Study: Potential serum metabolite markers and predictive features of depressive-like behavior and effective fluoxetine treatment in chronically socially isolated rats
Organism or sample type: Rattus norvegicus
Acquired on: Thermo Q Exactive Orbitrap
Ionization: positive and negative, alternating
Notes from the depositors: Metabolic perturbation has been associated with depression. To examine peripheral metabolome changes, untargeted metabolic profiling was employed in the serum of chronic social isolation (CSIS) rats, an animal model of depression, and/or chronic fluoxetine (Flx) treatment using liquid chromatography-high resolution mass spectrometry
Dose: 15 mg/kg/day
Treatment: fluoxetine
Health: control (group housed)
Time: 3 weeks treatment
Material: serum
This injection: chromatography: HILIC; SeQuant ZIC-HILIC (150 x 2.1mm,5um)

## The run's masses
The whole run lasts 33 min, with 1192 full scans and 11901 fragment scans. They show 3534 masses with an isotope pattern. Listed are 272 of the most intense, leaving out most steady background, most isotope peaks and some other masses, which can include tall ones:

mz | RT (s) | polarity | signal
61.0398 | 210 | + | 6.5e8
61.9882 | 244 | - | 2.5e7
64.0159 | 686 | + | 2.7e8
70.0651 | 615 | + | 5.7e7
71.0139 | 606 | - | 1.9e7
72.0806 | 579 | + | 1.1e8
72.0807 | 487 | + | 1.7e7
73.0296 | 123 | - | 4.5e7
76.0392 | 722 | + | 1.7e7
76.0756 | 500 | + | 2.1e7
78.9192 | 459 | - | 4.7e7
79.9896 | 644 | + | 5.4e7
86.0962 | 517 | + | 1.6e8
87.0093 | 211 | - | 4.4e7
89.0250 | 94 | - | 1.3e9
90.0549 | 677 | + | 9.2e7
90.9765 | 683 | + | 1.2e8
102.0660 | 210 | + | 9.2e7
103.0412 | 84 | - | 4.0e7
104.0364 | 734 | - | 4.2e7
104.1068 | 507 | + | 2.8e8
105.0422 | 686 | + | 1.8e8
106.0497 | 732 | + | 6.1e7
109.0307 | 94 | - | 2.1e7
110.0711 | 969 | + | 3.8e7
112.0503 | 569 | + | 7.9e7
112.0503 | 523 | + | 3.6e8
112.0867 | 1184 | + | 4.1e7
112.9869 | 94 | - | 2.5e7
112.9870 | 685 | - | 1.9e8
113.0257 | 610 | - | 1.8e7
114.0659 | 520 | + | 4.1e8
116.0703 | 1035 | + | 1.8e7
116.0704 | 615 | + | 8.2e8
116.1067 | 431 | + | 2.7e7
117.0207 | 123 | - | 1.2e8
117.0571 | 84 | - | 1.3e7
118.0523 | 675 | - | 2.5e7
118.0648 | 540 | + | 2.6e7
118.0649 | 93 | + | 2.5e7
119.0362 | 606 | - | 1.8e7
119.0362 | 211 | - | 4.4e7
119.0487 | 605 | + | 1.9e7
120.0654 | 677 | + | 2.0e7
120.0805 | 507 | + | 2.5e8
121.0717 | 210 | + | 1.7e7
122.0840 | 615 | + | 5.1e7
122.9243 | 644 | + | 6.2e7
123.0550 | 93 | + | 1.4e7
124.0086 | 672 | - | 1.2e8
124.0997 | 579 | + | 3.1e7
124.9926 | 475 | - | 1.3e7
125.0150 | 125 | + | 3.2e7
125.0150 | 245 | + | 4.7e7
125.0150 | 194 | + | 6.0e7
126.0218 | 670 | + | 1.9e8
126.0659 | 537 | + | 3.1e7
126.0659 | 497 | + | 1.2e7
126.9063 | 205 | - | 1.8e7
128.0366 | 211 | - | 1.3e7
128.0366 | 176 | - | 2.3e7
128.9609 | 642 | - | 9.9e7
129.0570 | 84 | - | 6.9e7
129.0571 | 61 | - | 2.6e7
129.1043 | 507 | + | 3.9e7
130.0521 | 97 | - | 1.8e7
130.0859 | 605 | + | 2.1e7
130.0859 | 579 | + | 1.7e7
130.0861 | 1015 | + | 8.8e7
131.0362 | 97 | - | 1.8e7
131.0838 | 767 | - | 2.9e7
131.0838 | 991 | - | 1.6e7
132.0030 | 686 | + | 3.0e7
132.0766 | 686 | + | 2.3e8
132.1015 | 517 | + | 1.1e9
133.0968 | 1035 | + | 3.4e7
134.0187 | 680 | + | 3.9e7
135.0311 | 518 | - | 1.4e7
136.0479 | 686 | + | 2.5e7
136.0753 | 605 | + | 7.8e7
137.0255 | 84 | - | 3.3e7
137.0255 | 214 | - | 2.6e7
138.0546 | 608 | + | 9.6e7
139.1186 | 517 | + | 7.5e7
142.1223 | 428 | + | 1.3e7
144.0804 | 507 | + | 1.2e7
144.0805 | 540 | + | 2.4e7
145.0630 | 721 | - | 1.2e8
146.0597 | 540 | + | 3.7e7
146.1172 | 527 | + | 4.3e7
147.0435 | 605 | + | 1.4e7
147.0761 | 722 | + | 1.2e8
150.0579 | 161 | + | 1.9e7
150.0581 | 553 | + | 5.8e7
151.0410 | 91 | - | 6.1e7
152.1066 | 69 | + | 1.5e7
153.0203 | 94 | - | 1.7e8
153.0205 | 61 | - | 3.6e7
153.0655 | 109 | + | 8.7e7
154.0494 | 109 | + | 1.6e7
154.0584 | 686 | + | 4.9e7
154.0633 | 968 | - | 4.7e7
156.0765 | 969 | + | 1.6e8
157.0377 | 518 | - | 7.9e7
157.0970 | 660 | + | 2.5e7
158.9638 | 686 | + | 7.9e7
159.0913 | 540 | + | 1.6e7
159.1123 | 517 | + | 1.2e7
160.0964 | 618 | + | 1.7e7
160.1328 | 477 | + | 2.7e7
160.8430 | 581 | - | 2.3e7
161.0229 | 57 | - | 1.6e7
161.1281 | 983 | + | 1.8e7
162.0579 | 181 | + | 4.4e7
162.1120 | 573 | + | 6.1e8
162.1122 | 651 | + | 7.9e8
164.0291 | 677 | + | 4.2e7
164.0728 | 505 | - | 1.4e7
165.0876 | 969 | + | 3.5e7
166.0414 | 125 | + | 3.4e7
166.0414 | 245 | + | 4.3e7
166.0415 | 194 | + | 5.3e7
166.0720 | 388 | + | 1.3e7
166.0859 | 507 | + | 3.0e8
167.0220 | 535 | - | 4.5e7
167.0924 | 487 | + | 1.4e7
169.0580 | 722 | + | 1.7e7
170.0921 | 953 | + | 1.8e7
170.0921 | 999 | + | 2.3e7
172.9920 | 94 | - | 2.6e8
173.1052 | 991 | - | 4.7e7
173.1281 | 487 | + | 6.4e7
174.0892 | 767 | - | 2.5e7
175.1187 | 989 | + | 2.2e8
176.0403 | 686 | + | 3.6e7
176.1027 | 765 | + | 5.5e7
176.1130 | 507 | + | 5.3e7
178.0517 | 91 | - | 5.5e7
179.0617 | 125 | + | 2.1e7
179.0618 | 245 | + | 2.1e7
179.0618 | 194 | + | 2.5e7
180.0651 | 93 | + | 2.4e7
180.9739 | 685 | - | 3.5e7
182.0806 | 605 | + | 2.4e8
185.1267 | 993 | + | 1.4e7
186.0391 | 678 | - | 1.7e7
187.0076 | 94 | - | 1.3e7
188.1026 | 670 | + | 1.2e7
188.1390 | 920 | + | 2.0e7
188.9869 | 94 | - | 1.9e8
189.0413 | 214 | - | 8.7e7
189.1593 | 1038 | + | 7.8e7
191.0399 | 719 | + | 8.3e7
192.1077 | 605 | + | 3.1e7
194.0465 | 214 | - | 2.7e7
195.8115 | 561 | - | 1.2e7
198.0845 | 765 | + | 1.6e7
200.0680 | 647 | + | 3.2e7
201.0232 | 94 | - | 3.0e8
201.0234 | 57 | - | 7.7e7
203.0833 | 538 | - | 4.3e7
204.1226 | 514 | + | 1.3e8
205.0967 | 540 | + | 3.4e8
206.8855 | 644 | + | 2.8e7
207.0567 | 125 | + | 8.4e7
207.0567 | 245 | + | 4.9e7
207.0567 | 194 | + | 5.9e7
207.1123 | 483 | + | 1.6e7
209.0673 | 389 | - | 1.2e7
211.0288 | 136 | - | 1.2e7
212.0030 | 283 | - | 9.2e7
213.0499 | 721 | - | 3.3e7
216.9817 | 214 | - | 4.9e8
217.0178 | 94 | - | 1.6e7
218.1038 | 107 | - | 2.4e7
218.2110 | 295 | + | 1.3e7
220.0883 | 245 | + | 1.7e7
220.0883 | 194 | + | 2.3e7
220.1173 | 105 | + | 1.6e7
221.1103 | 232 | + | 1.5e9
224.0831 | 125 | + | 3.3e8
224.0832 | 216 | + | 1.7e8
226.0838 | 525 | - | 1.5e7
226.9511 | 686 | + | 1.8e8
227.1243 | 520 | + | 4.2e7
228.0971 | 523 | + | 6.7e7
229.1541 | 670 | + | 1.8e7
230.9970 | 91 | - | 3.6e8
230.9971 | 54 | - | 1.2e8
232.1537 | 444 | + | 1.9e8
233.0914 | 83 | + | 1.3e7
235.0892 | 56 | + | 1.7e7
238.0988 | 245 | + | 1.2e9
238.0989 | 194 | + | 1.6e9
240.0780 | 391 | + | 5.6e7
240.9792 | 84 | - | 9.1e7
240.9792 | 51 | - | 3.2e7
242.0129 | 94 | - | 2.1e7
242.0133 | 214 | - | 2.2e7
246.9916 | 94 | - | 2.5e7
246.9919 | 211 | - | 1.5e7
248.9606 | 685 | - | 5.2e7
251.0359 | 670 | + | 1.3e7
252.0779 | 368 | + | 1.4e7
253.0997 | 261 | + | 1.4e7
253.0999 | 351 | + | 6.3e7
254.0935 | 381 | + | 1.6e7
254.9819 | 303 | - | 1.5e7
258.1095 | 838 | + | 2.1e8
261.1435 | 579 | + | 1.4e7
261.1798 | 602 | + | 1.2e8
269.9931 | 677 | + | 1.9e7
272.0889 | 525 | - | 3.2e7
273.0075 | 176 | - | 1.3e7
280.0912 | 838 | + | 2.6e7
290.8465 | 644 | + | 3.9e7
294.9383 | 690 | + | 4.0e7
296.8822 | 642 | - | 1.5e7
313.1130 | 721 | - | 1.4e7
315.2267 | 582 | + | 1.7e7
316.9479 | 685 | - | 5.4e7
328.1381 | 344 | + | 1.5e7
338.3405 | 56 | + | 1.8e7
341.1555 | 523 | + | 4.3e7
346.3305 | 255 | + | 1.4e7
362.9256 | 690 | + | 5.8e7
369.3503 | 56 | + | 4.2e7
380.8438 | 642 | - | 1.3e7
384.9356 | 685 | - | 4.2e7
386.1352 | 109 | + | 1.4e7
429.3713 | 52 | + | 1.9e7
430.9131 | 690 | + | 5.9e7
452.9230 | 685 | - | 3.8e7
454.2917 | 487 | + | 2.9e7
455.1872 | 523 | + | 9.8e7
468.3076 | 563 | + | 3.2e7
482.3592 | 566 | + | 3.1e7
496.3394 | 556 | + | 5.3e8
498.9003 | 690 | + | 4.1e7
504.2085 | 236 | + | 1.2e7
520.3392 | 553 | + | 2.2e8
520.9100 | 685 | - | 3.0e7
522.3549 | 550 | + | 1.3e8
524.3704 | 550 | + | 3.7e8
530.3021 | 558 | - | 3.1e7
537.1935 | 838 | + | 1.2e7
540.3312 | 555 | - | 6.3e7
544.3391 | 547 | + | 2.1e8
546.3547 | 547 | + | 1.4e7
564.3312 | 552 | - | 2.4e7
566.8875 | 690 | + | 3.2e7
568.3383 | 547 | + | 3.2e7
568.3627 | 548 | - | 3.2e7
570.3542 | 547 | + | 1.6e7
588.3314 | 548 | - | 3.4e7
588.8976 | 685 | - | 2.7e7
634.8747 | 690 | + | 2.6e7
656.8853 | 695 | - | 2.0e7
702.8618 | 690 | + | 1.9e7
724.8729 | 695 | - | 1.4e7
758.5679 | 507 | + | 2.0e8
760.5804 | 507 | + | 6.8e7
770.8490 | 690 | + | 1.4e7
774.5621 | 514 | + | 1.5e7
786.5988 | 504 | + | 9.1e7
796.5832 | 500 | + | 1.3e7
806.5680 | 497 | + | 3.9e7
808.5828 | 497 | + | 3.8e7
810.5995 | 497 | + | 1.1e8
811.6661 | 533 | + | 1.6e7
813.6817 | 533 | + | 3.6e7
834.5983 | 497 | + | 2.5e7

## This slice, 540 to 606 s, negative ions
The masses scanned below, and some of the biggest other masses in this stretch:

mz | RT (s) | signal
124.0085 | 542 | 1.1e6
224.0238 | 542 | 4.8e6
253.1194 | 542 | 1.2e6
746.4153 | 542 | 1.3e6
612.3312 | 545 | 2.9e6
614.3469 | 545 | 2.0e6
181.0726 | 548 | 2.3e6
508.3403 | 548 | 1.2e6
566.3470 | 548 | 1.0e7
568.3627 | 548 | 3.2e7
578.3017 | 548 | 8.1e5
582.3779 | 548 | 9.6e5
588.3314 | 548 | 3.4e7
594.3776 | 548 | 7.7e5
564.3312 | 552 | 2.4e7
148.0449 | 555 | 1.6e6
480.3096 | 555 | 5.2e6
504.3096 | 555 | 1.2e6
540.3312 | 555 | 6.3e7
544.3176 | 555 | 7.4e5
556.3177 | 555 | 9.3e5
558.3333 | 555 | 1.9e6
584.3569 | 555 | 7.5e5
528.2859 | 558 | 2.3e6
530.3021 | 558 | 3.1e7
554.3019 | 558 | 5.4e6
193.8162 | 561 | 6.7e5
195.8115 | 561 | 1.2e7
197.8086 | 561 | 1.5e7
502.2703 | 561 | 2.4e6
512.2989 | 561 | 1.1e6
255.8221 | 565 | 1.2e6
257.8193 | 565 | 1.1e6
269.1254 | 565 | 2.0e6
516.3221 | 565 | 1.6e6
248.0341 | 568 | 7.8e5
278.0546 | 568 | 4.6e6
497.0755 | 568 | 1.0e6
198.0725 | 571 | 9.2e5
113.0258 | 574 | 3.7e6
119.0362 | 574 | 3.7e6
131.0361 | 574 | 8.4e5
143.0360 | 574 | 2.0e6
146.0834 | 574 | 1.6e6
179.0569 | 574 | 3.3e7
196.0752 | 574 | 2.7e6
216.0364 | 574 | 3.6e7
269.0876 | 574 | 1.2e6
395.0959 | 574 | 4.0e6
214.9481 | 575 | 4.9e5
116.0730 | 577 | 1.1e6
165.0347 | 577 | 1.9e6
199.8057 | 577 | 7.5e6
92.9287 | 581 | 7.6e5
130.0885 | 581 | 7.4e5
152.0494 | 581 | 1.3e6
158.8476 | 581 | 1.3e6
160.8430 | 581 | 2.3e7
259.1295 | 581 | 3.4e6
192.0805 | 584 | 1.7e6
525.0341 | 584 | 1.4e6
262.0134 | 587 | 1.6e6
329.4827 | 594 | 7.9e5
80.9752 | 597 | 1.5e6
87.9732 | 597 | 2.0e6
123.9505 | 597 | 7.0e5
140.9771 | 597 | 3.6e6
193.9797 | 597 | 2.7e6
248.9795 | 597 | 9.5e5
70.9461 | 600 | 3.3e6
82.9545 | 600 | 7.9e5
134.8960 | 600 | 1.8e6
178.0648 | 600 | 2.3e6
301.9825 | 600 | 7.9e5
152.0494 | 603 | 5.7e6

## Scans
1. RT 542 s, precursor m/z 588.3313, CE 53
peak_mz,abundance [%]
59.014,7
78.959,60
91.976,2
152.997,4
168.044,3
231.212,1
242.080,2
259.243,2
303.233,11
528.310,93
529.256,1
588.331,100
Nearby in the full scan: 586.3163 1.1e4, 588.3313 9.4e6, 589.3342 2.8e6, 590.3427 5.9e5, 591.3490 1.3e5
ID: lysophosphatidylcholine; LPC 20:4; C28H50NO7P; [M+HCOO]-. The chain is known only by its carbons and double bonds.
Annotated peaks: 59.014 C2H3O2-; 78.959 O3P-; 152.997 C3H6O5P-; 528.310 C27H47NO7P- loss of C2H4O2; 588.331 precursor

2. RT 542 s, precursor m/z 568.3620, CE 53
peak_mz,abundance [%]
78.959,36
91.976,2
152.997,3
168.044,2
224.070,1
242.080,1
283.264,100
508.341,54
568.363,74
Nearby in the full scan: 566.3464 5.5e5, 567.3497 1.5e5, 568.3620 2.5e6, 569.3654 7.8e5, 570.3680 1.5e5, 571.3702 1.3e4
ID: LPC 18:0, C26H54NO7P, [M+HCOO]-; lysophosphatidylcholine by its class-specific fragments. Branching and the place of the chain on the backbone are not determined.
Annotated peaks: 78.959 O3P-; 283.264 C18H35O2-; 508.341 C25H51NO7P- loss of C2H4O2; 568.363 precursor

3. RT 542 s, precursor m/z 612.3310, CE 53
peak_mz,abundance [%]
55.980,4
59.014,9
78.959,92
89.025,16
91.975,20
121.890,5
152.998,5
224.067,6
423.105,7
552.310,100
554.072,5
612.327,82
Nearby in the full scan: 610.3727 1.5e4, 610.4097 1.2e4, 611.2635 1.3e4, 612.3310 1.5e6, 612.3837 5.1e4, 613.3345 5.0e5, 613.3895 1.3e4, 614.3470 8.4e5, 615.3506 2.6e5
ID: No confident formula. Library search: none.

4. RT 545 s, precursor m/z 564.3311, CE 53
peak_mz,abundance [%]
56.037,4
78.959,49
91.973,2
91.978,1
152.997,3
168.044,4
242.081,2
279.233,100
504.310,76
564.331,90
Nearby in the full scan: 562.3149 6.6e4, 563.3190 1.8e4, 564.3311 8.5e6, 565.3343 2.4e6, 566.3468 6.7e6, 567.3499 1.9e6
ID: LPC 18:2, C26H50NO7P, [M+HCOO]-; lysophosphatidylcholine by its class-specific fragments. The chain is known only by its carbons and double bonds.
Annotated peaks: 78.959 O3P-; 279.233 C18H31O2-; 504.310 C25H47NO7P- loss of C2H4O2; 564.331 precursor

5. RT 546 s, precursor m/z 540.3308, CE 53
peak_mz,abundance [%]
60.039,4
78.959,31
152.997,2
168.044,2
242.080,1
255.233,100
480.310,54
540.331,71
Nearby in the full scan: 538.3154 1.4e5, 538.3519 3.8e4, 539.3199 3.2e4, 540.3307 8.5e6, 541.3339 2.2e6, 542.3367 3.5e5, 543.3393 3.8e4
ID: LPC 16:0, C24H50NO7P, [M+HCOO]-; lysophosphatidylcholine by its class-specific fragments.
Annotated peaks: 78.959 O3P-; 255.233 C16H31O2-; 480.310 C23H47NO7P- loss of C2H4O2; 540.331 precursor

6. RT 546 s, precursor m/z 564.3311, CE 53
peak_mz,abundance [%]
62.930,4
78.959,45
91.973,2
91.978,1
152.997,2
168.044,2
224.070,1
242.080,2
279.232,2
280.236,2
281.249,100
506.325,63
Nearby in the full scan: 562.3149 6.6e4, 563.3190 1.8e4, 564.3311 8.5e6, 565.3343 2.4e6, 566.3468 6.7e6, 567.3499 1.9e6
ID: Tentative composition C27H51NO9P-. Confidence 0.66.
Possible structures for C27H52NO9P [M-H]- (probability): CCCCCCCCC=CCCCCCCCC(=O)OCC(COP(=O)([O-])OCC[N+](C)(C)C)OC(=O)O (in silico), p=0.17; something else, p=0.83
Annotated peaks: 78.959 O3P-; 281.249 C18H33O2-

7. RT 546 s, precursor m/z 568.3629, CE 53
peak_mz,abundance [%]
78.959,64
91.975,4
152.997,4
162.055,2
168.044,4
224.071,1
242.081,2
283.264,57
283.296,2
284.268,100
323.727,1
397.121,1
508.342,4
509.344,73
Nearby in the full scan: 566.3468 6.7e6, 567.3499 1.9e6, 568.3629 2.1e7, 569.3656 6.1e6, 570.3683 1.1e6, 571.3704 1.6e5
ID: LPC 18:0, C26H54NO7P, [M+HCOO]-; lysophosphatidylcholine by its class-specific fragments.
Annotated peaks: 78.959 O3P-; 152.997 C3H6O5P-; 283.264 C18H35O2-

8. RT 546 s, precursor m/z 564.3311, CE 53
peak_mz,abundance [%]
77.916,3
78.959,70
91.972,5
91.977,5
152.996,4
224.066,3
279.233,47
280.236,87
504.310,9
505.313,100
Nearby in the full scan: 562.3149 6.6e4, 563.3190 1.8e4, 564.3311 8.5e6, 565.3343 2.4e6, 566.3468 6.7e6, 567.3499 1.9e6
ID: Lipid: LPC 18:2 (C26H50NO7P, [M+HCOO]-).
Annotated peaks: 78.959 O3P-; 152.996 C3H6O5P-; 279.233 C18H31O2-; 504.310 C25H47NO7P- loss of C2H4O2

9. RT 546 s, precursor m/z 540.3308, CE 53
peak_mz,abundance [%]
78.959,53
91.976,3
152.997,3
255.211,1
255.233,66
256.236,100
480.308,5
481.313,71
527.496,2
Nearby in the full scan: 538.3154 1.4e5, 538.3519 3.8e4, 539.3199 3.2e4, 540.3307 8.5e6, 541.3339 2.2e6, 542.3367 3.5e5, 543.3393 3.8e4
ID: Level 3: LPC 16:0 | C24H50NO7P | [M+HCOO]-. Branching and the place of the chain on the backbone are not determined.
Annotated peaks: 78.959 O3P-; 255.233 C16H31O2-

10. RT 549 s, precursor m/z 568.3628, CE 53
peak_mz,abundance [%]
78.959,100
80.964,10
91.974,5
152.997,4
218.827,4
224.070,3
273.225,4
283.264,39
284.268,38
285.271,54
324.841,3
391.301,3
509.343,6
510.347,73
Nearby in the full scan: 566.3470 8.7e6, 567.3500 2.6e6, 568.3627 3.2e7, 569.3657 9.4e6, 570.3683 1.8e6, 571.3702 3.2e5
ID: A weak lead: LPC 18:0, C26H54NO7P, [M+HCOO]-.

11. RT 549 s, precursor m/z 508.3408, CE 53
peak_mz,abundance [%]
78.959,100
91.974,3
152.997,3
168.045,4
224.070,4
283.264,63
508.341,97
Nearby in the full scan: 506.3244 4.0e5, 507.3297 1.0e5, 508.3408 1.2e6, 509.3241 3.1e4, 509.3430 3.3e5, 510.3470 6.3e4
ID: Appears at about the same time as scan 2, whose fragments include this mass, so it may be a piece formed before the scan. Without that clue: Likely formula C25H52NO7P ([M-H]-, ion C25H51NO7P-). Confidence 0.83. Likely class: Glycerophospholipids.
Possible structures for C25H52NO7P [M-H]- (probability): CCCCCCCCCCCCCCCCCC(=O)OCC(O)COP(=O)(O)OCCN(C)C, p=0.49; 1-O-(2-methoxy-4Z-hexadecenyl)-glycero-3-phosphocholine, CCCCCCCCCCCC=CCC(COCC(O)COP(=O)([O-])OCC[N+](C)(C)C)OC, p=0.13; something else, p=0.38
Annotated peaks: 78.959 O3P-; 283.264 C18H35O2-; 508.341 precursor

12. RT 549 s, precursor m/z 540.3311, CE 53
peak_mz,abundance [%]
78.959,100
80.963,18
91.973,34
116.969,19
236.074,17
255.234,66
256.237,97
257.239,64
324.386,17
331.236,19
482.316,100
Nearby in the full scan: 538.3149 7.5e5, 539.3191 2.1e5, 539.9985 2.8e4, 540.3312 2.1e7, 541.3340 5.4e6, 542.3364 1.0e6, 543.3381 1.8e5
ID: Ion formula C25H51NO9P-; adduct and structure open. This scan alone may not settle the call.

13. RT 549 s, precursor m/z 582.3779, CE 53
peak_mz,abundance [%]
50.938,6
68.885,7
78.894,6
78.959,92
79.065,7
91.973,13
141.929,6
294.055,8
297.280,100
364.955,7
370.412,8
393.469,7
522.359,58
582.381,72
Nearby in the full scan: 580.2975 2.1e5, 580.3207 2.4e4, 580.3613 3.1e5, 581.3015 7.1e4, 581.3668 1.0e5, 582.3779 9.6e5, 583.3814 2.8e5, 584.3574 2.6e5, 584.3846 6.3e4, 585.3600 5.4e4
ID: Level 3: LPC 19:0 | C27H56NO7P | [M+HCOO]-.
Annotated peaks: 78.959 O3P-; 297.280 C19H37O2-; 522.359 C26H53NO7P- loss of C2H4O2; 582.381 precursor

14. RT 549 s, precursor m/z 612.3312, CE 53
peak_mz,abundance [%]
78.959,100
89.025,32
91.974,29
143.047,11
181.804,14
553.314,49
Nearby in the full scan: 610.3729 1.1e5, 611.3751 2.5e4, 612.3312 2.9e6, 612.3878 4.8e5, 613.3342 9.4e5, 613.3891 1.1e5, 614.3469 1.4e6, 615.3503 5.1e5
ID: No confident formula. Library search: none.

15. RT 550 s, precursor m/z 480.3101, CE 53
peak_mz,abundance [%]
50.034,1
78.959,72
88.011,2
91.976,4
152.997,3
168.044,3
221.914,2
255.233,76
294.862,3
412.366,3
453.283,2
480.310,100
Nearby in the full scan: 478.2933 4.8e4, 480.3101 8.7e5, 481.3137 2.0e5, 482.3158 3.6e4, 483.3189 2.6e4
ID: Comes out with scan 5, which has this ion among its fragments, so it may be a piece broken off in the ion source. Without that clue: Likely formula C23H48NO7P ([M-H]-, ion C23H47NO7P-). Confidence 0.94. Likely class: Glycerophospholipids.
Annotated peaks: 78.959 O3P-; 152.997 C3H6O5P-; 168.044 C4H11NO4P-; 255.233 C16H31O2-; 480.310 precursor

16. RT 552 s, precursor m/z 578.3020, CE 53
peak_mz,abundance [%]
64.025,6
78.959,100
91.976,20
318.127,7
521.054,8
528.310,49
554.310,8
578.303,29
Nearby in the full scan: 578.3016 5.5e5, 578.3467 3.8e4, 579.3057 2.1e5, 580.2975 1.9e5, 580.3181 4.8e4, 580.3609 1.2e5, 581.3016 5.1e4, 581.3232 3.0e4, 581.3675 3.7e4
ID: Comes out with scan 1, and together they fit one molecule, C28H50NO7P, as [M+HCOO]- there and [M+Cl]- here. Going by this scan only: Ranked ion formulas (unconfirmed): C28H50ClNO7P-, score 0.08. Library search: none.

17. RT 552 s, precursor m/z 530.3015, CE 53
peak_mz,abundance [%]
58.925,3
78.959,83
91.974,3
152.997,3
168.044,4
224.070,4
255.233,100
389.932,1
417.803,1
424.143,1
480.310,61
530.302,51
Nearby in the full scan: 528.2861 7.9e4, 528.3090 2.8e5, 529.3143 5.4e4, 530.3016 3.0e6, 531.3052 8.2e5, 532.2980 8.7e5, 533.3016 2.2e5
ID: Appears at about the same time as scan 5, and together they fit one molecule, C24H50NO7P, as [M+HCOO]- there and [M+Cl]- here. Likely the lipid LPC 16:0 (C24H50NO7P, [M+Cl]-). Confidence 0.83.
Annotated peaks: 255.233 C16H31O2-; 530.302 precursor

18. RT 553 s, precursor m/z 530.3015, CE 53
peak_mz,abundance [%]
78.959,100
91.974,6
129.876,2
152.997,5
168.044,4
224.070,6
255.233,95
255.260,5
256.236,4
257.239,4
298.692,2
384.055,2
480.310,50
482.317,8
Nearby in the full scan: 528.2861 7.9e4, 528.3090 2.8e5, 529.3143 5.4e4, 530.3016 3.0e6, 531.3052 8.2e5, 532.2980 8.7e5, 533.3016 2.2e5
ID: Comes out with scan 5, and together they fit one molecule, C24H50NO7P, as [M+HCOO]- there and [M+Cl]- here. Likely the lipid LPC 16:0 (C24H50NO7P, [M+Cl]-). Confidence 0.82.
Annotated peaks: 152.997 C4H6ClO4-; 255.233 C16H31O2-

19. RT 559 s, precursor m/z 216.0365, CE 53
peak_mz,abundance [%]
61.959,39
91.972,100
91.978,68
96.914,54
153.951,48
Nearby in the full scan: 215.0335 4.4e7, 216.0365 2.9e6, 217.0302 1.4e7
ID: Likely inorganic or metal-containing ion. Confidence 0.65.

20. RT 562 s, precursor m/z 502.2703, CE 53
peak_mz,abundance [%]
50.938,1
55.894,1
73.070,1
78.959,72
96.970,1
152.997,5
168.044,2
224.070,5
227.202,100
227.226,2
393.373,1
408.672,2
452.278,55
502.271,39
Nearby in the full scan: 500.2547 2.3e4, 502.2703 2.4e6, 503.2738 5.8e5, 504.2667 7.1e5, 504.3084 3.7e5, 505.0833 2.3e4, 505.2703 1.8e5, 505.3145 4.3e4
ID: Lipid LPC 14:0 (C22H46NO7P, [M+Cl]-); chains and positions are not fixed. Confidence 0.93.
Annotated peaks: 227.202 C14H27O2-; 502.271 precursor

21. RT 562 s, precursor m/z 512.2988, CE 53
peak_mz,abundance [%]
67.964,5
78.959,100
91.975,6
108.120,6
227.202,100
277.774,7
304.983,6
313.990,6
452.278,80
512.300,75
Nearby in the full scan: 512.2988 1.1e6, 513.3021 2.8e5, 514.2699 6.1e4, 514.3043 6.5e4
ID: Appears at about the same time as scan 20, and the two masses fit one molecule, C22H46NO7P, as [M+Cl]- there and [M+HCOO]- here. Level 3: LPC 14:0 | C22H46NO7P | [M+HCOO]-. The spectrum gives chain length, not branching or attachment site.
Annotated peaks: 78.959 O3P-; 227.202 C14H27O2-; 452.278 C21H43NO7P- loss of C2H4O2; 512.300 precursor

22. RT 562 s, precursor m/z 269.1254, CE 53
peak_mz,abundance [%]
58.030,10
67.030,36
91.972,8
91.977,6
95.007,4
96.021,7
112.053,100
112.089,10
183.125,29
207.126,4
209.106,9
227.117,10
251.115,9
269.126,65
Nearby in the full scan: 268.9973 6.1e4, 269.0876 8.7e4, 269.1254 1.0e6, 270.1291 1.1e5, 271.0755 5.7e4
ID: Likely formula C11H18N4O4 ([M-H]-, ion C11H17N4O4-). Confidence 0.81. Likely class: Carboxylic acids and derivatives.
Possible structures for C11H18N4O4 [M-H]- (probability): CC(=O)NC(CCCN=C1NC(=O)C(C)N1)C(=O)O (in silico), p=0.20; something else, p=0.80
Annotated peaks: 58.030 C2H4NO-; 67.030 C3H3N2-; 96.021 C3H2N3O-; 112.089 C5H10N3-; 183.125 C8H15N4O- loss of C3H2O3; 207.126 C10H15N4O- loss of CH2O3; 209.106 C9H13N4O2- loss of C2H4O2; 251.115 C11H15N4O3- loss of H2O; 269.126 precursor

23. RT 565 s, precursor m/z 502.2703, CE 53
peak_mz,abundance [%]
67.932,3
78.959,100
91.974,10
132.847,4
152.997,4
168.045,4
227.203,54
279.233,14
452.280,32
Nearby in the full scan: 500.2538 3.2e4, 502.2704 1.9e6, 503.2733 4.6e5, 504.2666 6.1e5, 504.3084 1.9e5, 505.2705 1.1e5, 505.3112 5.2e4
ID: Lipid LPC 14:0 (C22H46NO7P, [M+Cl]-); chains and positions are not fixed. Confidence 0.92.
Annotated peaks: 227.203 C14H27O2-

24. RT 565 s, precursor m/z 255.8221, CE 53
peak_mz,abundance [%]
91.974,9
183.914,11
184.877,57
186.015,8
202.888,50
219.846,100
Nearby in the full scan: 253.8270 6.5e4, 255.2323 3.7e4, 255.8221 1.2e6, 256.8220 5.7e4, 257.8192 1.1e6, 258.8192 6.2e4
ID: Likely inorganic or metal-containing ion. Confidence 0.80.

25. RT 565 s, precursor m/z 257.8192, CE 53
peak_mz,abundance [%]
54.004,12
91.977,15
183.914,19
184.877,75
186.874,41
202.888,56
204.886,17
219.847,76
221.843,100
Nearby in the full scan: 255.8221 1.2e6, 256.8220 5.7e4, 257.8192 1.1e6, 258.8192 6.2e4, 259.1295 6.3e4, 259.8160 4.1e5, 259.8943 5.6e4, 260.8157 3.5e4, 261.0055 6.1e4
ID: Likely inorganic or metal-containing ion. Confidence 0.80.

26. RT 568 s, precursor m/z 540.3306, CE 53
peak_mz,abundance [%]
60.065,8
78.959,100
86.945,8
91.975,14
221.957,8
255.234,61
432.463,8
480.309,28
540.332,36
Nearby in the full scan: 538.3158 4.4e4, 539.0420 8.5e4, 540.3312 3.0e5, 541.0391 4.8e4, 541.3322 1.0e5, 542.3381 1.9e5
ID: lysophosphatidylcholine; LPC 16:0; C24H50NO7P; [M+HCOO]-. The spectrum gives chain length, not branching or attachment site.
Annotated peaks: 78.959 O3P-; 255.234 C16H31O2-; 540.332 precursor

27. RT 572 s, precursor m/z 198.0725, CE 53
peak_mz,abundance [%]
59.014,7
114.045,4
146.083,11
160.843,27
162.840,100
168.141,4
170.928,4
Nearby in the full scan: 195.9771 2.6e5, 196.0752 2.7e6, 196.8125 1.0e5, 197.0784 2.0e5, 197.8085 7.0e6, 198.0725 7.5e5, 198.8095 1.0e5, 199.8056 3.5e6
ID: No confident formula. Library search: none. The spectrum may be mixed.

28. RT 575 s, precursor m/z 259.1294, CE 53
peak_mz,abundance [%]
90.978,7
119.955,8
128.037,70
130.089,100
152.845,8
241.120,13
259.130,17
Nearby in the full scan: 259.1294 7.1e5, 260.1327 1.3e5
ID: Ion formula C11H19N2O5-; adduct and structure open. Confidence 0.97. Likely class: Carboxylic acids and derivatives. This scan alone may not settle the call.
Annotated peaks: 130.089 C6H12NO2-; 241.120 C11H17N2O4- loss of H2O; 259.130 precursor

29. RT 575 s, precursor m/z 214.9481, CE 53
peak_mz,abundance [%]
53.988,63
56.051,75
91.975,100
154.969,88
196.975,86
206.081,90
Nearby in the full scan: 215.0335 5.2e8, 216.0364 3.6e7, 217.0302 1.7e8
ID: Likely inorganic or metal-containing ion. Confidence 0.65. The spectrum may be mixed.

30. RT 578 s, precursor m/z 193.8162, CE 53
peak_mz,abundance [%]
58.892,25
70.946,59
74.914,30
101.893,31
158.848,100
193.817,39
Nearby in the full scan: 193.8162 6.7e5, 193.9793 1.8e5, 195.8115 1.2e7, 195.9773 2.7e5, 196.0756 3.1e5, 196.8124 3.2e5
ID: Likely inorganic or metal-containing ion. Confidence 0.65.

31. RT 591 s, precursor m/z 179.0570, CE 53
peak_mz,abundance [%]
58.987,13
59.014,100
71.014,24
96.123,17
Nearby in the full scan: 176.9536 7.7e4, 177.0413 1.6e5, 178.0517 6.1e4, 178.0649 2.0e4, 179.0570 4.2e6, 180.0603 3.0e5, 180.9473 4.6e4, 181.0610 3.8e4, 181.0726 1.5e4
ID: Ion formula C7H7N4O2-; adduct and structure open. Confidence 0.93.
Annotated peaks: 59.014 C2H3O2-; 71.014 C3H3O2-

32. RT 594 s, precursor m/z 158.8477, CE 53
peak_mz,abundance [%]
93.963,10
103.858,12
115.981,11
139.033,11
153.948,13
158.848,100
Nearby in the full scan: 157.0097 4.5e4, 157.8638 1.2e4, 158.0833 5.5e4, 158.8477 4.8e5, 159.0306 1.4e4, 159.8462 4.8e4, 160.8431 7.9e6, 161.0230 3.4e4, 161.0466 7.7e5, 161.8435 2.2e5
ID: Likely inorganic or metal-containing ion. Confidence 0.65.

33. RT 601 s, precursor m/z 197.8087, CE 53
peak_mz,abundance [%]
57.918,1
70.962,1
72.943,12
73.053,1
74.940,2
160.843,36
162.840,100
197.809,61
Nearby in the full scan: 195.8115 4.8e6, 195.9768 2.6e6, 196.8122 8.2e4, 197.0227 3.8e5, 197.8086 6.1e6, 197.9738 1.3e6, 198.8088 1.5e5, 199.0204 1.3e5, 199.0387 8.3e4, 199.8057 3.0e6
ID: Likely inorganic or metal-containing ion. Confidence 0.80.

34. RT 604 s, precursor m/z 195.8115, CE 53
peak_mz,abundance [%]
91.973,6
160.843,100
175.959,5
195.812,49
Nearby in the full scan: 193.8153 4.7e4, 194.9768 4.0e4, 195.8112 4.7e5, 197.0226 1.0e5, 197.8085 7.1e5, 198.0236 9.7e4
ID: Likely inorganic or metal-containing ion. This scan alone may not settle the call. Confidence 0.74.

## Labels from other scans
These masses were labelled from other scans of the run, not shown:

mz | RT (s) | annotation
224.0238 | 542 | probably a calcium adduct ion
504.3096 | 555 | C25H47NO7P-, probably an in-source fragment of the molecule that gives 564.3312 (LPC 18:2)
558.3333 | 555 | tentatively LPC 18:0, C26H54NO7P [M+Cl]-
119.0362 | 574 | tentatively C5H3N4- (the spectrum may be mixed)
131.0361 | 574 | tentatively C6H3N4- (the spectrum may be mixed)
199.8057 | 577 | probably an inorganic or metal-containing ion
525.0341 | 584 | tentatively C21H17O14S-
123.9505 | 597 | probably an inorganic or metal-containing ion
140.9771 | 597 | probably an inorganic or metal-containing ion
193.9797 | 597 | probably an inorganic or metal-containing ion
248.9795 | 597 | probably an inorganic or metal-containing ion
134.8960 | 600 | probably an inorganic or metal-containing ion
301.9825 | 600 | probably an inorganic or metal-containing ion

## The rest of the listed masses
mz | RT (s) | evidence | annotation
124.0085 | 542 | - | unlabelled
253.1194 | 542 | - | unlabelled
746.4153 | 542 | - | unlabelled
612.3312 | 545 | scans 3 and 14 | unlabelled
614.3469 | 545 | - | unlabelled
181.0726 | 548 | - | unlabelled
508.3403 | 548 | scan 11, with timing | C25H51NO7P-, probably an in-source fragment of the molecule that gives 568.3627 (LPC 18:0)
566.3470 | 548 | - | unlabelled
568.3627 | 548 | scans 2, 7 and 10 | LPC 18:0, C26H54NO7P [M+HCOO]-
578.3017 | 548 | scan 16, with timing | probably [M+Cl]- of the molecule that gives 588.3314 (LPC 20:4)
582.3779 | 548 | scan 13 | LPC 19:0, C27H56NO7P [M+HCOO]-
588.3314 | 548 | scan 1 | LPC 20:4, C28H50NO7P [M+HCOO]-
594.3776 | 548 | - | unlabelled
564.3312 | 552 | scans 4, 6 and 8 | LPC 18:2, C26H50NO7P [M+HCOO]-
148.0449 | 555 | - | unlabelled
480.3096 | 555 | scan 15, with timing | C23H47NO7P-, probably an in-source fragment of the molecule that gives 540.3312 (LPC 16:0)
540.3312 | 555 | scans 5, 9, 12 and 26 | LPC 16:0, C24H50NO7P [M+HCOO]-
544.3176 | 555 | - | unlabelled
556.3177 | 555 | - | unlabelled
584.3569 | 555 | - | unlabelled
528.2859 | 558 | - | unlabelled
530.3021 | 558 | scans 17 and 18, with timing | probably [M+Cl]- of the molecule that gives 540.3312 (LPC 16:0)
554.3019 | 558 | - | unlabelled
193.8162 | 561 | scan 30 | probably an inorganic or metal-containing ion
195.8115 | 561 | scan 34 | probably an inorganic or metal-containing ion
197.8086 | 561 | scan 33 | probably an inorganic or metal-containing ion
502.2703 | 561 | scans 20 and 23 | LPC 14:0, C22H46NO7P [M+Cl]-
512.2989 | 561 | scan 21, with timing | probably [M+HCOO]- of the molecule that gives 502.2703 (LPC 14:0)
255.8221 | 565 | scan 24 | probably an inorganic or metal-containing ion
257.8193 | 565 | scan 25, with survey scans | probably an isotope peak of 255.8221
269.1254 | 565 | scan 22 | probably C11H18N4O4 [M-H]-
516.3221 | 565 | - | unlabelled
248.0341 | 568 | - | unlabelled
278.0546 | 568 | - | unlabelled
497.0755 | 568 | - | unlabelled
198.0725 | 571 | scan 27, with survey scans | probably an isotope peak of 196.0752
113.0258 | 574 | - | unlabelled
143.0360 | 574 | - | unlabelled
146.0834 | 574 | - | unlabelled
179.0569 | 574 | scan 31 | C7H7N4O2-
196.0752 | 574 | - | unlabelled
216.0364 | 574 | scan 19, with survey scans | probably an isotope peak of 215.0335
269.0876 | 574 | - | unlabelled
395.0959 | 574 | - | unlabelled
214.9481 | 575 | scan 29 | probably an inorganic or metal-containing ion
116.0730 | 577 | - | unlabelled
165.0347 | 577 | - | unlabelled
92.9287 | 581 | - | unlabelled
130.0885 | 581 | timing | probably an in-source fragment of the molecule that gives 259.1295 (C11H19N2O5-)
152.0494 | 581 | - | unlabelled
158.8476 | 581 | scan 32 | probably an inorganic or metal-containing ion
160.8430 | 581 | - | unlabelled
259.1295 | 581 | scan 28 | probably C11H19N2O5-
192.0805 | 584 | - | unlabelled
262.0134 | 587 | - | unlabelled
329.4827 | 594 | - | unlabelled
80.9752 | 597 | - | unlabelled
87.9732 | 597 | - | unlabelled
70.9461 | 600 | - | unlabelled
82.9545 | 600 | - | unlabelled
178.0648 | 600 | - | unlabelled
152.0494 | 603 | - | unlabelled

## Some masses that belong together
- At 548 s, 2 masses probably come from one molecule, LPC 20:4 (C28H50NO7P): 588.3314 [M+HCOO]- and 578.3017 [M+Cl]-.
- At 548 s, 2 masses probably come from one molecule, LPC 18:0 (C26H54NO7P): 568.3627 [M+HCOO]- and 508.3403 fragment.
- At 552 s, 2 masses probably come from one molecule, LPC 18:2 (C26H50NO7P): 564.3312 [M+HCOO]- and 504.3096 fragment.
- At 555 s, 3 masses probably come from one molecule, LPC 16:0 (C24H50NO7P): 540.3312 [M+HCOO]-, 530.3021 [M+Cl]- and 480.3096 fragment.
- At 561 s, 2 masses probably come from one molecule, LPC 14:0 (C22H46NO7P): 502.2703 [M+Cl]- and 512.2989 [M+HCOO]-.